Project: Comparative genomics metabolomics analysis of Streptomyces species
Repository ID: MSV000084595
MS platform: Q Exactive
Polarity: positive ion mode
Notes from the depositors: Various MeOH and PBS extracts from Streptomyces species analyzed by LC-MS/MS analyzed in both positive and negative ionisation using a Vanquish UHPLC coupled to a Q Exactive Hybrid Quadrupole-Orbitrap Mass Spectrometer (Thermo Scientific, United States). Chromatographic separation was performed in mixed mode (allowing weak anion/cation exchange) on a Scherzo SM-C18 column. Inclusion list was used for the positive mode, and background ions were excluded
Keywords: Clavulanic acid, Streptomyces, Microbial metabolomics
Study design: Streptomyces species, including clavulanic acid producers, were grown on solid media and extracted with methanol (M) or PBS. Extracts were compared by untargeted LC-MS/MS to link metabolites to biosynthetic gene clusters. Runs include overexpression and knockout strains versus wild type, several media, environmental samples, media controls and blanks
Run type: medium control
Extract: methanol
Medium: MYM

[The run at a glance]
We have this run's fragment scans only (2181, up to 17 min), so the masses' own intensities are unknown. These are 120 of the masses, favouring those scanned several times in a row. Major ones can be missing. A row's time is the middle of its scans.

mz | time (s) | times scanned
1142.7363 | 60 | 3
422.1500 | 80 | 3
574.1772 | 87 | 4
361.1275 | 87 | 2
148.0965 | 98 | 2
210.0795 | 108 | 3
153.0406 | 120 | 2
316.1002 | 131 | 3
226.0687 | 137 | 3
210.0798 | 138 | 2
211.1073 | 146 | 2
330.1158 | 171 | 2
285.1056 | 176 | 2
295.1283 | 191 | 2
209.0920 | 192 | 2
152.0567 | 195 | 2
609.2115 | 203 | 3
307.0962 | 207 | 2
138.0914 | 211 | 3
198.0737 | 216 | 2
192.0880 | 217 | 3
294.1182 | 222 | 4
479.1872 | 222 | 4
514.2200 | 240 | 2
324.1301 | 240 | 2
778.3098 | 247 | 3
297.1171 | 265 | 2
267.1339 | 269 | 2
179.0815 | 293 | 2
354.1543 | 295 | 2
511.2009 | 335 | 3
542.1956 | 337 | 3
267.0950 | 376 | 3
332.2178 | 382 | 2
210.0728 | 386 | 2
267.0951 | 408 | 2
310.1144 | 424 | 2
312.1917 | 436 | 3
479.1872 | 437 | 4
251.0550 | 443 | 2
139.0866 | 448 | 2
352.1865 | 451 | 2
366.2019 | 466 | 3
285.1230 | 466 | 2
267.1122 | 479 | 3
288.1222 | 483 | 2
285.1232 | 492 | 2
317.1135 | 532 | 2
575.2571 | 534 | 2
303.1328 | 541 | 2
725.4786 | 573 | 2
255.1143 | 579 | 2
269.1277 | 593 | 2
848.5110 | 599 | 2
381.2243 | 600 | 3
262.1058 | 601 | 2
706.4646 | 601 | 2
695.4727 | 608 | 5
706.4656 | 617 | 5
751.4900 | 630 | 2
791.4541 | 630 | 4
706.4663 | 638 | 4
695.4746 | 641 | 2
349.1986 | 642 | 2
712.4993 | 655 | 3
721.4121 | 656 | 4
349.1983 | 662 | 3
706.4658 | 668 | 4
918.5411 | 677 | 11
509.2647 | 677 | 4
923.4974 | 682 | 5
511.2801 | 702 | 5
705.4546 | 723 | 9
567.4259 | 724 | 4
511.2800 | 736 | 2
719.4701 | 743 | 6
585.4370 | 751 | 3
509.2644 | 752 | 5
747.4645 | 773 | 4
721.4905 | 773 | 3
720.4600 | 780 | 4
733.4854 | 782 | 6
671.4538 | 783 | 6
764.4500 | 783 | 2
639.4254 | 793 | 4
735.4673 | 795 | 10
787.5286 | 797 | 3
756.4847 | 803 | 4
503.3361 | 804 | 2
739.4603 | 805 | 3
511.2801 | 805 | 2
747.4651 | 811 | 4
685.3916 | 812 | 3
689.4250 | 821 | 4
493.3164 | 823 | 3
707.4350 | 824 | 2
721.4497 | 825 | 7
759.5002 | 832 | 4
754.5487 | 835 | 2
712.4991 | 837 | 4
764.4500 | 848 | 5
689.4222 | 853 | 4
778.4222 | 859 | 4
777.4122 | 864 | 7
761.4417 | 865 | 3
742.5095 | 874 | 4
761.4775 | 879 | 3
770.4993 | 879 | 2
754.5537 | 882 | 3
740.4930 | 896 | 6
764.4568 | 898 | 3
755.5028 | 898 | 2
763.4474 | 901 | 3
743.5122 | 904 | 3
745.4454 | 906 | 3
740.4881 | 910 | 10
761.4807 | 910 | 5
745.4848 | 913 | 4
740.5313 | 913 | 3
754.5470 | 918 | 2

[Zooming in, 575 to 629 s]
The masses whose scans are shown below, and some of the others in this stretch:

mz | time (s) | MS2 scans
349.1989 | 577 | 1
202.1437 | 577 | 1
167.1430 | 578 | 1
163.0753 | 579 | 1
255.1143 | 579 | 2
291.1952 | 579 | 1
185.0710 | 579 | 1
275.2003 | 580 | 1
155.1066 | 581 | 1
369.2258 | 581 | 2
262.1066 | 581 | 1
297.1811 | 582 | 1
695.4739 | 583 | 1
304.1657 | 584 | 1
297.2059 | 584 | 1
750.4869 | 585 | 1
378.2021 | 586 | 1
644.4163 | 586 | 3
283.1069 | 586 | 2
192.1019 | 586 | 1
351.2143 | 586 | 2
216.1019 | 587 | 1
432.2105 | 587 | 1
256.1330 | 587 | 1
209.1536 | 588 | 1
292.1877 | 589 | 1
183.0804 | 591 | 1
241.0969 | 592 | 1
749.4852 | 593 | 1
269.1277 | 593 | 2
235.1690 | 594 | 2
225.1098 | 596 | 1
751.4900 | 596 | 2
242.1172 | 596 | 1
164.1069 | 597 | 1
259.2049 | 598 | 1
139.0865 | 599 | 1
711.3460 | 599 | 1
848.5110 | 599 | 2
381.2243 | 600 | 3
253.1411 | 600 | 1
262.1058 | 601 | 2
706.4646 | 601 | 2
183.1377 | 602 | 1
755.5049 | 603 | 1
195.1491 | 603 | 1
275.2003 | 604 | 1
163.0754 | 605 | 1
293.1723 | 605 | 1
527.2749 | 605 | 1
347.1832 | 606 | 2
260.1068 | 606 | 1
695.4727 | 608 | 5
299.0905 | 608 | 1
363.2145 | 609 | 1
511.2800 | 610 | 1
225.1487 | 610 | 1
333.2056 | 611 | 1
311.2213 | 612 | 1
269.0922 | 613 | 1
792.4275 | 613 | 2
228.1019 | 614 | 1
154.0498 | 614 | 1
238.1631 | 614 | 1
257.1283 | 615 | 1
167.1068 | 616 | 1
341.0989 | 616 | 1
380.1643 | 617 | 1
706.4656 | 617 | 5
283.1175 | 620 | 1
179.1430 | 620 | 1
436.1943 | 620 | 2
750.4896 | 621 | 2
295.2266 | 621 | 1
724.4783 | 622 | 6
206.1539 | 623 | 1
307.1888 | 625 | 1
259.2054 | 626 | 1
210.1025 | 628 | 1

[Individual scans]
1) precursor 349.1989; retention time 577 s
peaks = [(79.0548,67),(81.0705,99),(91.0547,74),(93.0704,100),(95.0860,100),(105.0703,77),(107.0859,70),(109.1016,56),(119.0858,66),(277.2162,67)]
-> Ion formula probably C18H30NaO5+. The call may need more than this one scan.
Assigned peaks:
- 119.0858 C9H11+
- 109.1016 C8H13+
- 107.0859 C8H11+
- 105.0703 C8H9+
- 95.0860 C7H11+
- 93.0704 C7H9+
- 91.0547 C7H7+
- 81.0705 C6H9+
- 79.0548 C6H7+

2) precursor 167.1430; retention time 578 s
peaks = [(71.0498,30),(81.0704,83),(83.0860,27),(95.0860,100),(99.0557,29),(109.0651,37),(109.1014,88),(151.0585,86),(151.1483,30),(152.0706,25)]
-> By mass alone: 151.1483 C11H19+, 109.1014 C8H13+, 109.0651 C7H9O+, 95.0860 C7H11+, 83.0860 C6H11+, 81.0704 C6H9+, 71.0498 C4H7O+.

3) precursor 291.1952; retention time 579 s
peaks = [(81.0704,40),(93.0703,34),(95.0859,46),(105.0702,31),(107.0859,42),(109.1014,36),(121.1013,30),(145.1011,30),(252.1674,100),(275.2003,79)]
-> Ion formula C18H27O3+; adduct and structure open.
Assigned peaks:
- 145.1011 C11H13+
- 121.1013 C9H13+
- 109.1014 C8H13+
- 107.0859 C8H11+
- 105.0702 C8H9+
- 95.0859 C7H11+
- 93.0703 C7H9+
- 81.0704 C6H9+

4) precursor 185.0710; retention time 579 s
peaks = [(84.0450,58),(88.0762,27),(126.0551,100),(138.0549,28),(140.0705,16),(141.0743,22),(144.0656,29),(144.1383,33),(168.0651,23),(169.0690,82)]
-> By mass alone: 88.0762 C4H10NO+, 84.0450 C4H6NO+. Commonly read as 84.0450 (glutamate or glutamine fragment), though other structures fit.

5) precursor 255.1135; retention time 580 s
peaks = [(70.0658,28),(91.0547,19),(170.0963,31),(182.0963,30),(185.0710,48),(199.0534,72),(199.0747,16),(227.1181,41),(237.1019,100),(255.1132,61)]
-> C15H15N2O2+; most likely C15H14N2O2 as [M+H]+. No structure assigned.
Assigned peaks:
- 255.1132 C15H15N2O2+ (precursor)
- 237.1019 C15H13N2O+ (H2O lost)
- 227.1181 C14H15N2O+ (CO lost)
- 199.0747 C13H11O2+ (C2H4N2 lost)
- 185.0710 C11H9N2O+ (C4H6O lost)
- 182.0963 C13H12N+ (C2H3NO2 lost)
- 170.0963 C12H12N+ (C3H3NO2 lost)
- 91.0547 C7H7+
- 70.0658 C4H8N+

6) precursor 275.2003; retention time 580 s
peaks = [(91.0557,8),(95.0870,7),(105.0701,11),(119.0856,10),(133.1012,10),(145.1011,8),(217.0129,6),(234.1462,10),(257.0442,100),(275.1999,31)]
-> Ion formula C18H27O2+; adduct and structure open. Much of the strong signal is not assigned to this ion.

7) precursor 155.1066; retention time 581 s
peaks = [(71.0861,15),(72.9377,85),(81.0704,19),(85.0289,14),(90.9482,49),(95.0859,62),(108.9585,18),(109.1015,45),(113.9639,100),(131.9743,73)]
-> C9H15O2+; most likely C9H14O2 as [M+H]+. No structure assigned. Much of the strong signal is not assigned to this ion.

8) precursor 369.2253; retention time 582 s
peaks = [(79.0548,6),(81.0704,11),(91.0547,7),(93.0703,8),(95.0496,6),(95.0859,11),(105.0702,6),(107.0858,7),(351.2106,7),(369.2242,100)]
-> By mass alone: 107.0858 C8H11+, 105.0702 C8H9+, 95.0859 C7H11+, 95.0496 C6H7O+, 93.0703 C7H9+, 91.0547 C7H7+, 81.0704 C6H9+, 79.0548 C6H7+. Commonly read as 91.0547 (benzyl or tropylium), though other structures fit.

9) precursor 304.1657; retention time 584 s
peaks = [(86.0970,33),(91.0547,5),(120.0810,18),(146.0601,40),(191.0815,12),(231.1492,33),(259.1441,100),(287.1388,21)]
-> C16H22N3O3+; most likely C16H21N3O3 as [M+H]+. No structure assigned. Class: Carboxylic acids and derivatives.
Assigned peaks:
- 287.1388 C16H19N2O3+ (NH3 lost)
- 259.1441 C15H19N2O2+ (CH3NO lost)
- 231.1492 C14H19N2O+ (C2H3NO2 lost)
- 191.0815 C10H11N2O2+
- 146.0601 C9H8NO+
- 120.0810 C8H10N+
- 91.0547 C7H7+
- 86.0970 C5H12N+

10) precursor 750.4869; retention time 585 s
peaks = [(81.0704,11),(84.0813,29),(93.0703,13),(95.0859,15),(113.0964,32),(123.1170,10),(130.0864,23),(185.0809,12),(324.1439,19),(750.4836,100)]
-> By mass alone: 130.0864 C6H12NO2+, 123.1170 C9H15+, 113.0964 C7H13O+, 95.0859 C7H11+, 93.0703 C7H9+, 84.0813 C5H10N+, 81.0704 C6H9+. Commonly read as 84.0813 (lysine or pipecolate immonium), though other structures fit. Ranked ion formulas (unconfirmed): C45H69NO6P+ 0.17.

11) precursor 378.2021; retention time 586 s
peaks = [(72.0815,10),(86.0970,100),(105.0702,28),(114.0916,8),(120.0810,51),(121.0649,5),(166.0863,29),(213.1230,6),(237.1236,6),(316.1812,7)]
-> C19H28N3O5+; most likely C19H27N3O5 as [M+H]+. No structure assigned.
Assigned peaks:
- 237.1236 C12H17N2O3+
- 213.1230 C10H17N2O3+
- 166.0863 C9H12NO2+
- 121.0649 C8H9O+
- 120.0810 C8H10N+
- 114.0916 C6H12NO+
- 105.0702 C8H9+
- 86.0970 C5H12N+
- 72.0815 C4H10N+

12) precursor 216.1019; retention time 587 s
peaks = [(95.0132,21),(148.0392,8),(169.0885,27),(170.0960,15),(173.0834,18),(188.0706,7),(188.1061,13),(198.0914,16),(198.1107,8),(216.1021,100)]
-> C13H14NO2+; most likely C13H13NO2 as [M+H]+. No structure assigned.
Assigned peaks:
- 216.1021 C13H14NO2+ (precursor)
- 198.0914 C13H12NO+ (H2O lost)
- 188.0706 C11H10NO2+ (C2H4 lost)
- 173.0834 C11H11NO+•
- 170.0960 C12H12N+ (CH2O2 lost)
- 169.0885 C12H11N+•
- 148.0392 C8H6NO2+ (C5H8 lost)
- 95.0132 C5H3O2+

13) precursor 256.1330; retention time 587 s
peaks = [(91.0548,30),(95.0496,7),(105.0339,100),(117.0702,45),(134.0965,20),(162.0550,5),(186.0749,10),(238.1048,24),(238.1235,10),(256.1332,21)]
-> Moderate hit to N-Benzoyl-L-phenylalaninol, O=C(NC(CO)Cc1ccccc1)c1ccccc1; C16H17NO2 as [M+H]+. The formula is firmer than the structure.
Assigned peaks:
- 256.1332 C16H18NO2+ (precursor)
- 238.1235 C16H16NO+ (H2O lost)
- 134.0965 C9H12N+
- 117.0702 C9H9+
- 105.0339 C7H5O+
- 95.0496 C6H7O+
- 91.0548 C7H7+

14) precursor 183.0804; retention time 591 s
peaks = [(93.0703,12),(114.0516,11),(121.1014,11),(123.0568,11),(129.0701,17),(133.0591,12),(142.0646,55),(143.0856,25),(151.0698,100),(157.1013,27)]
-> Ion formula probably C13H11O+. May be an in-source fragment. Much of the strong signal is not assigned to this ion.

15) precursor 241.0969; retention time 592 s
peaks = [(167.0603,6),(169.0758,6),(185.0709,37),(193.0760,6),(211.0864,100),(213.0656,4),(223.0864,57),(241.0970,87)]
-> Ion formula C14H13N2O2+; adduct and structure open.
Assigned peaks:
- 241.0970 C14H13N2O2+ (precursor)
- 223.0864 C14H11N2O+ (H2O lost)
- 213.0656 C12H9N2O2+ (C2H4 lost)
- 211.0864 C13H11N2O+ (CH2O lost)
- 193.0760 C13H9N2+ (CH4O2 lost)
- 185.0709 C11H9N2O+ (C3H4O lost)
- 169.0758 C11H9N2+ (C3H4O2 lost)
- 167.0603 C11H7N2+ (C3H6O2 lost)

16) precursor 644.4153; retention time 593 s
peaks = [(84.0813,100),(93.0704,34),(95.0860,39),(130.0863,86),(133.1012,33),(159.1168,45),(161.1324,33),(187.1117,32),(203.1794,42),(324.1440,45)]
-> Ion formula C37H58NO8+; adduct and structure open.
Assigned peaks:
- 324.1440 C16H22NO6+
- 203.1794 C15H23+
- 187.1117 C13H15O+
- 161.1324 C12H17+
- 159.1168 C12H15+
- 133.1012 C10H13+
- 130.0863 C6H12NO2+
- 95.0860 C7H11+
- 93.0704 C7H9+
- 84.0813 C5H10N+

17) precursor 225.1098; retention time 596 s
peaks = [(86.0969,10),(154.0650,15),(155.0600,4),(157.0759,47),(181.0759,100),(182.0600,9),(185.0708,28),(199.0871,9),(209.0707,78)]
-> Ion formula C10H18NaO4+; adduct and structure open. This ion alone may not settle the call. Much of the strong signal is not assigned to this ion.

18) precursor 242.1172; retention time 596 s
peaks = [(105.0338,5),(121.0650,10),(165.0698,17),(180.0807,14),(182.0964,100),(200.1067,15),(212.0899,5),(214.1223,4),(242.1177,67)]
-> Ion formula C15H16NO2+; adduct and structure open.
Assigned peaks:
- 242.1177 C15H16NO2+ (precursor)
- 214.1223 C14H16NO+ (CO lost)
- 200.1067 C13H14NO+ (C2H2O lost)
- 182.0964 C13H12N+ (C2H4O2 lost)
- 180.0807 C13H10N+ (C2H6O2 lost)
- 165.0698 C13H9+ (C2H7NO2 lost)
- 121.0650 C8H9O+
- 105.0338 C7H5O+

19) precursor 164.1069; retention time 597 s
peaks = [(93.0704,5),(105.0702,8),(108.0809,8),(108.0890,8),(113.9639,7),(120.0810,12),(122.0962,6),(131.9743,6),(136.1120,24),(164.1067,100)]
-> Ion formula C10H14NO+; adduct and structure open.
Assigned peaks:
- 164.1067 C10H14NO+ (precursor)
- 136.1120 C9H14N+ (CO lost)
- 122.0962 C8H12N+ (C2H2O lost)
- 120.0810 C8H10N+ (C2H4O lost)
- 108.0809 C7H10N+ (C3H4O lost)
- 105.0702 C8H9+ (C2H5NO lost)
- 93.0704 C7H9+ (C3H5NO lost)

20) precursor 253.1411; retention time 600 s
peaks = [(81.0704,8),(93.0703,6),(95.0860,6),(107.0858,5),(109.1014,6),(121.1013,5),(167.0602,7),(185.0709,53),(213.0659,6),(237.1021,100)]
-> Ion formula C12H22NaO4+; adduct and structure open. This ion alone may not settle the call. Much of the strong signal is not assigned to this ion.

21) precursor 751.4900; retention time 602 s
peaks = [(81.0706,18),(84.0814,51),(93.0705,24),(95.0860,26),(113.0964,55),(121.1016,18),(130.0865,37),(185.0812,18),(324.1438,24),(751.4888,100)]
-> By mass alone: 130.0865 C6H12NO2+, 121.1016 C9H13+, 113.0964 C7H13O+, 95.0860 C7H11+, 93.0705 C7H9+, 84.0814 C5H10N+. Commonly read as 84.0814 (lysine or pipecolate immonium), though other structures fit.

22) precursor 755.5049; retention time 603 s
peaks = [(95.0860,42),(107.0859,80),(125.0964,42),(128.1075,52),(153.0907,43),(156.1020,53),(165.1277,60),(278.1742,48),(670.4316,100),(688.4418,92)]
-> By mass alone: 165.1277 C11H17O+, 156.1020 C8H14NO2+, 128.1075 C7H14NO+, 125.0964 C8H13O+, 107.0859 C8H11+, 95.0860 C7H11+. Ranked ion formulas (unconfirmed): C40H71N2O11+ 0.29.

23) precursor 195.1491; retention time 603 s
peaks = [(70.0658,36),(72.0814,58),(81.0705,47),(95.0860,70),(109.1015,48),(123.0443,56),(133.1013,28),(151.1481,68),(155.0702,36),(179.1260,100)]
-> Ion formula probably C11H19N2O+. A better scan would help confirm this.
Assigned peaks:
- 133.1013 C10H13+ (CH6N2O lost)
- 109.1015 C8H13+ (C3H6N2O lost)
- 95.0860 C7H11+
- 81.0705 C6H9+
- 72.0814 C4H10N+
- 70.0658 C4H8N+

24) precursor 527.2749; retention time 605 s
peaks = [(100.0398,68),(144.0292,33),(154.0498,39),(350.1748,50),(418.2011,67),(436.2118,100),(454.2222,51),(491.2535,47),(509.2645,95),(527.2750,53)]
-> C29H39N2O7+; most likely C29H38N2O7 as [M+H]+. No structure assigned.
Assigned peaks:
- 527.2750 C29H39N2O7+ (precursor)
- 509.2645 C29H37N2O6+ (H2O lost)
- 491.2535 C29H35N2O5+ (2 H2O lost)
- 454.2222 C26H32NO6+ (C3H7NO lost)
- 436.2118 C26H30NO5+ (C3H9NO2 lost)
- 418.2011 C26H28NO4+
- 350.1748 C22H24NO3+
- 154.0498 C7H8NO3+
- 144.0292 C5H6NO4+
- 100.0398 C4H6NO2+
Candidates for C29H38N2O7 [M+H]+, with the chance of each:
- 0.10 10-epi-hydroxymaltophilin, CCC1CC2CC3C4CC=CC(=O)NCCC(O)C5NC(=O)C(=C(O)C=CC4CC(=O)C3C2(O)C1C)C5=O
- 0.90 none of these

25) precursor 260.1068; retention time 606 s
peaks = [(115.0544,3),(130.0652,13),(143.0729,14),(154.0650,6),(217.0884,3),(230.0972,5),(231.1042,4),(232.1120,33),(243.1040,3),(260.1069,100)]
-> Ion formula C18H14NO+; adduct and structure open.
Assigned peaks:
- 260.1069 C18H14NO+ (precursor)
- 232.1120 C17H14N+ (CO lost)
- 231.1042 C17H13N+•
- 230.0972 C17H12N+ (CH2O lost)
- 154.0650 C11H8N+
- 143.0729 C10H9N+•
- 130.0652 C9H8N+
- 115.0544 C9H7+

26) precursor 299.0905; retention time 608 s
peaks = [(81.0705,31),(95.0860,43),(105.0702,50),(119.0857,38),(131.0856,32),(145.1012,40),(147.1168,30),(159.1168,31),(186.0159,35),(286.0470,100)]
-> By mass alone: 159.1168 C12H15+, 147.1168 C11H15+, 145.1012 C11H13+, 131.0856 C10H11+, 119.0857 C9H11+, 105.0702 C8H9+, 95.0860 C7H11+, 81.0705 C6H9+.

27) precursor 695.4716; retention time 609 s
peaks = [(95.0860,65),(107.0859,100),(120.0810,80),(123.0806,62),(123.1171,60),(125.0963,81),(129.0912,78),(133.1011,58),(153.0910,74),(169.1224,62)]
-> By mass alone: 169.1224 C10H17O2+, 133.1011 C10H13+, 129.0912 C7H13O2+, 125.0963 C8H13O+, 123.1171 C9H15+, 123.0806 C8H11O+, 120.0810 C8H10N+, 107.0859 C8H11+, 95.0860 C7H11+. Commonly read as 120.0810 (phenylalanine immonium), though other structures fit.

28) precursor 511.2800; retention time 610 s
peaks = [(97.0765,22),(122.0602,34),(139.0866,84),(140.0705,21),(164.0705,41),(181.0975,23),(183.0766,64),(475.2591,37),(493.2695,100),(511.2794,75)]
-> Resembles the [M+H]+ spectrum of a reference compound (CC(=O)C1C(C)CC2C1C=CC1C3CC=CC(=O)NCCCc4[nH]c(O)c(c4O)C(=O)C=CC3CC12, m/z 493.2697); the precursor differs by +H2O. That gives C29H39N2O6+. Most simply water added: a hydrated form, or a less dehydrated ion of the same compound, position undetermined. The formula is firmer than the structure.
Assigned peaks:
- 511.2794 C29H39N2O6+ (precursor)
- 493.2695 C29H37N2O5+ (H2O lost)
- 475.2591 C29H35N2O4+ (2 H2O lost)
- 183.0766 C8H11N2O3+
- 181.0975 C9H13N2O2+
- 164.0705 C9H10NO2+
- 140.0705 C7H10NO2+
- 139.0866 C7H11N2O+
- 122.0602 C7H8NO+
- 97.0765 C5H9N2+

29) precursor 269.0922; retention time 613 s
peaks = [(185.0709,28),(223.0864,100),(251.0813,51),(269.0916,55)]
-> C15H13N2O3+; most likely C15H12N2O3 as [M+H]+. No structure assigned.
Assigned peaks:
- 269.0916 C15H13N2O3+ (precursor)
- 251.0813 C15H11N2O2+ (H2O lost)
- 223.0864 C14H11N2O+ (CH2O2 lost)
- 185.0709 C11H9N2O+ (C4H4O2 lost)
Candidates for C15H12N2O3 [M+H]+, with the chance of each:
- 0.43 4-oxo-4-(9H-pyrido[3,4-b]indol-1-yl)butanoic acid, O=C(O)CCC(=O)c1nccc2c1[nH]c1ccccc12
- 0.05 4-oxo-4-(9H-pyrido[2,3-b]indol-6-yl)butanoic acid, O=C(O)CCC(=O)c1ccc2[nH]c3ncccc3c2c1
- 0.52 none of these

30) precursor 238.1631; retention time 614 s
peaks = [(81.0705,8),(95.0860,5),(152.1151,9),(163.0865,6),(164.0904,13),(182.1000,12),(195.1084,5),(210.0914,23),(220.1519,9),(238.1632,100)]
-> Losses from the precursor: H2O to 220.1519, C4H8 to 182.1000. By mass alone: 95.0860 C7H11+, 81.0705 C6H9+.

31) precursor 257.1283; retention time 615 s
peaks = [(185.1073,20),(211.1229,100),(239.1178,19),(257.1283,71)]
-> Ion formula C15H17N2O2+; adduct and structure open.
Assigned peaks:
- 257.1283 C15H17N2O2+ (precursor)
- 239.1178 C15H15N2O+ (H2O lost)
- 211.1229 C14H15N2+ (CH2O2 lost)
- 185.1073 C12H13N2+ (C3H4O2 lost)

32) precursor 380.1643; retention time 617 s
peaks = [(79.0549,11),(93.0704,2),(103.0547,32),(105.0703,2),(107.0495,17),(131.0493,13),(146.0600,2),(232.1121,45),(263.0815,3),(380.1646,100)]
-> C26H22NO2+; most likely C26H22NO2 as [M]+. No structure assigned.
Assigned peaks:
- 380.1646 C26H22NO2+ (precursor)
- 232.1121 C17H14N+
- 146.0600 C9H8NO+
- 131.0493 C9H7O+
- 107.0495 C7H7O+
- 105.0703 C8H9+
- 103.0547 C8H7+
- 93.0704 C7H9+
- 79.0549 C6H7+
Candidates for C26H22NO2 [M]+, with the chance of each:
- 0.07 O=C(O)C(Cc1ccccc1)[n+]1cc(-c2ccccc2)cc(-c2ccccc2)c1 (in silico)
- 0.05 O=C(O)C(Cc1ccccc1)[n+]1c(-c2ccccc2)cccc1-c1ccccc1 (in silico)
- 0.88 none of these

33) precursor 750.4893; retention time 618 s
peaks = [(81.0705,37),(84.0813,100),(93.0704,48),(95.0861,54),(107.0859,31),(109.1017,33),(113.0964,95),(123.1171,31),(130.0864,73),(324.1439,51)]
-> By mass alone: 130.0864 C6H12NO2+, 123.1171 C9H15+, 113.0964 C7H13O+, 109.1017 C8H13+, 107.0859 C8H11+, 95.0861 C7H11+, 93.0704 C7H9+, 84.0813 C5H10N+. Commonly read as 84.0813 (lysine or pipecolate immonium), though other structures fit.

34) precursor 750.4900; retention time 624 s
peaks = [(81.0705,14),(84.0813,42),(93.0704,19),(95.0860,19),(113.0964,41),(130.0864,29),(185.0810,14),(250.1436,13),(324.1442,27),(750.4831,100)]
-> Ranked ion formulas (unconfirmed): C38H73NO11P+ 0.65; C40H68N3O10+ 0.18. The first would be C38H72NO11P as [M+H]+. Under C38H73NO11P+: fragments: 324.1442 C16H22NO6+, 250.1436 C14H20NO3+, 185.0810 C9H13O4+, 130.0864 C6H12NO2+, 113.0964 C7H13O+, 95.0860 C7H11+, 93.0704 C7H9+, 84.0813 C5H10N+, 81.0705 C6H9+.

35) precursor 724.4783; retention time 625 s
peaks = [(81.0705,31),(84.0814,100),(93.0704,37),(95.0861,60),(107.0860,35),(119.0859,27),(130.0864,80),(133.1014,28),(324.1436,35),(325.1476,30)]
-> Ranked ion formulas (unconfirmed): C43H66NO8+ 0.75. The first would be C43H65NO8 as [M+H]+. Under C43H66NO8+: assigned ions: 133.1014 C10H13+, 130.0864 C6H12NO2+, 119.0859 C9H11+, 107.0860 C8H11+, 95.0861 C7H11+, 93.0704 C7H9+, 84.0814 C5H10N+, 81.0705 C6H9+.

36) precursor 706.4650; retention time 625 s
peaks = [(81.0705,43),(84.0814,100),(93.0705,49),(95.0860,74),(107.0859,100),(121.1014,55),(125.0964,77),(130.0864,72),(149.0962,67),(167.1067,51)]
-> Ranked ion formulas (unconfirmed): C36H69NO10P+ 0.67. Under C36H69NO10P+: assigned ions: 167.1067 C10H15O2+, 149.0962 C10H13O+, 130.0864 C6H12NO2+, 125.0964 C8H13O+, 121.1014 C9H13+, 107.0859 C8H11+, 95.0860 C7H11+, 93.0705 C7H9+, 84.0814 C5H10N+, 81.0705 C6H9+.

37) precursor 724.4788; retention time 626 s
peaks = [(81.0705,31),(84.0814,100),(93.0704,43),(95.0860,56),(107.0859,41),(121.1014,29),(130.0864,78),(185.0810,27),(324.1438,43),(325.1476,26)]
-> Ranked ion formulas (unconfirmed): C43H66NO8+ 0.59. The first would be C43H65NO8 as [M+H]+. Under C43H66NO8+: assigned product ions: 324.1438 C16H22NO6+, 185.0810 C9H13O4+, 130.0864 C6H12NO2+, 121.1014 C9H13+, 107.0859 C8H11+, 95.0860 C7H11+, 93.0704 C7H9+, 84.0814 C5H10N+, 81.0705 C6H9+.

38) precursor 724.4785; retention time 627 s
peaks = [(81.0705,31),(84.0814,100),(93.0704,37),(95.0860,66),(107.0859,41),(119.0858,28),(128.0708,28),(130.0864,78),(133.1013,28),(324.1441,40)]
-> Ranked ion formulas (unconfirmed): C43H66NO8+ 0.72. The first would be C43H65NO8 as [M+H]+. Under C43H66NO8+: assigned ions: 324.1441 C16H22NO6+, 133.1013 C10H13+, 130.0864 C6H12NO2+, 128.0708 C6H10NO2+, 119.0858 C9H11+, 107.0859 C8H11+, 95.0860 C7H11+, 93.0704 C7H9+, 84.0814 C5H10N+, 81.0705 C6H9+.

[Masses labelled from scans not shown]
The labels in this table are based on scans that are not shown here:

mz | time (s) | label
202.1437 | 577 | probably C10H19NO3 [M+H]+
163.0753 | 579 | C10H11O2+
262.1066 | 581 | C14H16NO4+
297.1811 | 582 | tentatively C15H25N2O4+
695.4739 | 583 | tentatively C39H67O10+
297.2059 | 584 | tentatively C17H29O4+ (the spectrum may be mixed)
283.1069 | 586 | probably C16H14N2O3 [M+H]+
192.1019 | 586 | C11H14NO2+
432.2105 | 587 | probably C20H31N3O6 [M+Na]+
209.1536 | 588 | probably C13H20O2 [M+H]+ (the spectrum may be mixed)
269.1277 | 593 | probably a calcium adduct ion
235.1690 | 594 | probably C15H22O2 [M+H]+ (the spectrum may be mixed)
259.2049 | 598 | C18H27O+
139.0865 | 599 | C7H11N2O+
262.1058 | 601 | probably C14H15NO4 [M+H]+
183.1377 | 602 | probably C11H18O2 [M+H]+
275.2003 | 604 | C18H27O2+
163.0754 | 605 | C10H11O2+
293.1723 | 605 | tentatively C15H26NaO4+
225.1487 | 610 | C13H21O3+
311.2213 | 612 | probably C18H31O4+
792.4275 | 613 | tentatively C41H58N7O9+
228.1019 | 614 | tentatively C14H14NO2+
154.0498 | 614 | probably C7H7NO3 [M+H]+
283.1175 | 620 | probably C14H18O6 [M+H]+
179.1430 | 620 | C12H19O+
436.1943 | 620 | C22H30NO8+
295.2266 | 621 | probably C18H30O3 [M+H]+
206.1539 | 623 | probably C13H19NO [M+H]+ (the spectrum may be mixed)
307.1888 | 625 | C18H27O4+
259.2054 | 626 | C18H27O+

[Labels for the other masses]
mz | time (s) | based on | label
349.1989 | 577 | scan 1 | tentatively C18H30NaO5+
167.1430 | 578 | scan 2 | not assigned
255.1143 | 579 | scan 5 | probably C15H14N2O2 [M+H]+
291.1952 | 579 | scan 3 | C18H27O3+
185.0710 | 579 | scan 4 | not assigned
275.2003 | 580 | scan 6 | probably C18H27O2+ (the spectrum may be mixed)
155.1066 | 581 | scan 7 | probably C9H14O2 [M+H]+ (the spectrum may be mixed)
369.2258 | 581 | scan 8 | not assigned
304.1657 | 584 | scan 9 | probably C16H21N3O3 [M+H]+
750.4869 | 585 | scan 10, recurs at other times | not assigned (perhaps background, or a peak's tail)
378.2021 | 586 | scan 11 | probably C19H27N3O5 [M+H]+
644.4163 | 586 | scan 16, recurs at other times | C37H58NO8+ (perhaps background, or a peak's tail)
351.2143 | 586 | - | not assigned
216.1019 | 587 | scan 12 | probably C13H13NO2 [M+H]+
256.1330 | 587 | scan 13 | tentatively N-Benzoyl-L-phenylalaninol or an isomer, C16H17NO2 [M+H]+
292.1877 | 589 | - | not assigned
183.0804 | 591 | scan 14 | tentatively C13H11O+ (the spectrum may be mixed)
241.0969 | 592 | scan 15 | C14H13N2O2+
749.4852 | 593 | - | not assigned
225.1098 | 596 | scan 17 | probably C10H18NaO4+ (the spectrum may be mixed)
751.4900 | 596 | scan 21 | not assigned
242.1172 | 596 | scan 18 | C15H16NO2+
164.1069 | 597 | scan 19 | C10H14NO+
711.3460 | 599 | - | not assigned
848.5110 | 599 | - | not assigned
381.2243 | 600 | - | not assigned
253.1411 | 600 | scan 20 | probably C12H22NaO4+ (the spectrum may be mixed)
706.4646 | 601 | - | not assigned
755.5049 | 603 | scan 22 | not assigned
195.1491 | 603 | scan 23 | tentatively C11H19N2O+
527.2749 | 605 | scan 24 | probably C29H38N2O7 [M+H]+
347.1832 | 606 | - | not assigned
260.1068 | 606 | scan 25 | C18H14NO+
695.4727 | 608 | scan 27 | not assigned
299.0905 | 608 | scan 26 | not assigned
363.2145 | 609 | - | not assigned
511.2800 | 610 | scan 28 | C29H39N2O6+
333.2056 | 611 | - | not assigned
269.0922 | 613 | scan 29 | probably C15H12N2O3 [M+H]+
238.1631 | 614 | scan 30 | not assigned
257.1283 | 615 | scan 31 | C15H17N2O2+
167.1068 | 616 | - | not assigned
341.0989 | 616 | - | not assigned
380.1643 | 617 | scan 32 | probably C26H22NO2 [M]+
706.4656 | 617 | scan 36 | not assigned
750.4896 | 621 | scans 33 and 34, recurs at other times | not assigned (perhaps background, or a peak's tail)
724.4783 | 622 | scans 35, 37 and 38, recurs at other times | not assigned (perhaps background, or a peak's tail)
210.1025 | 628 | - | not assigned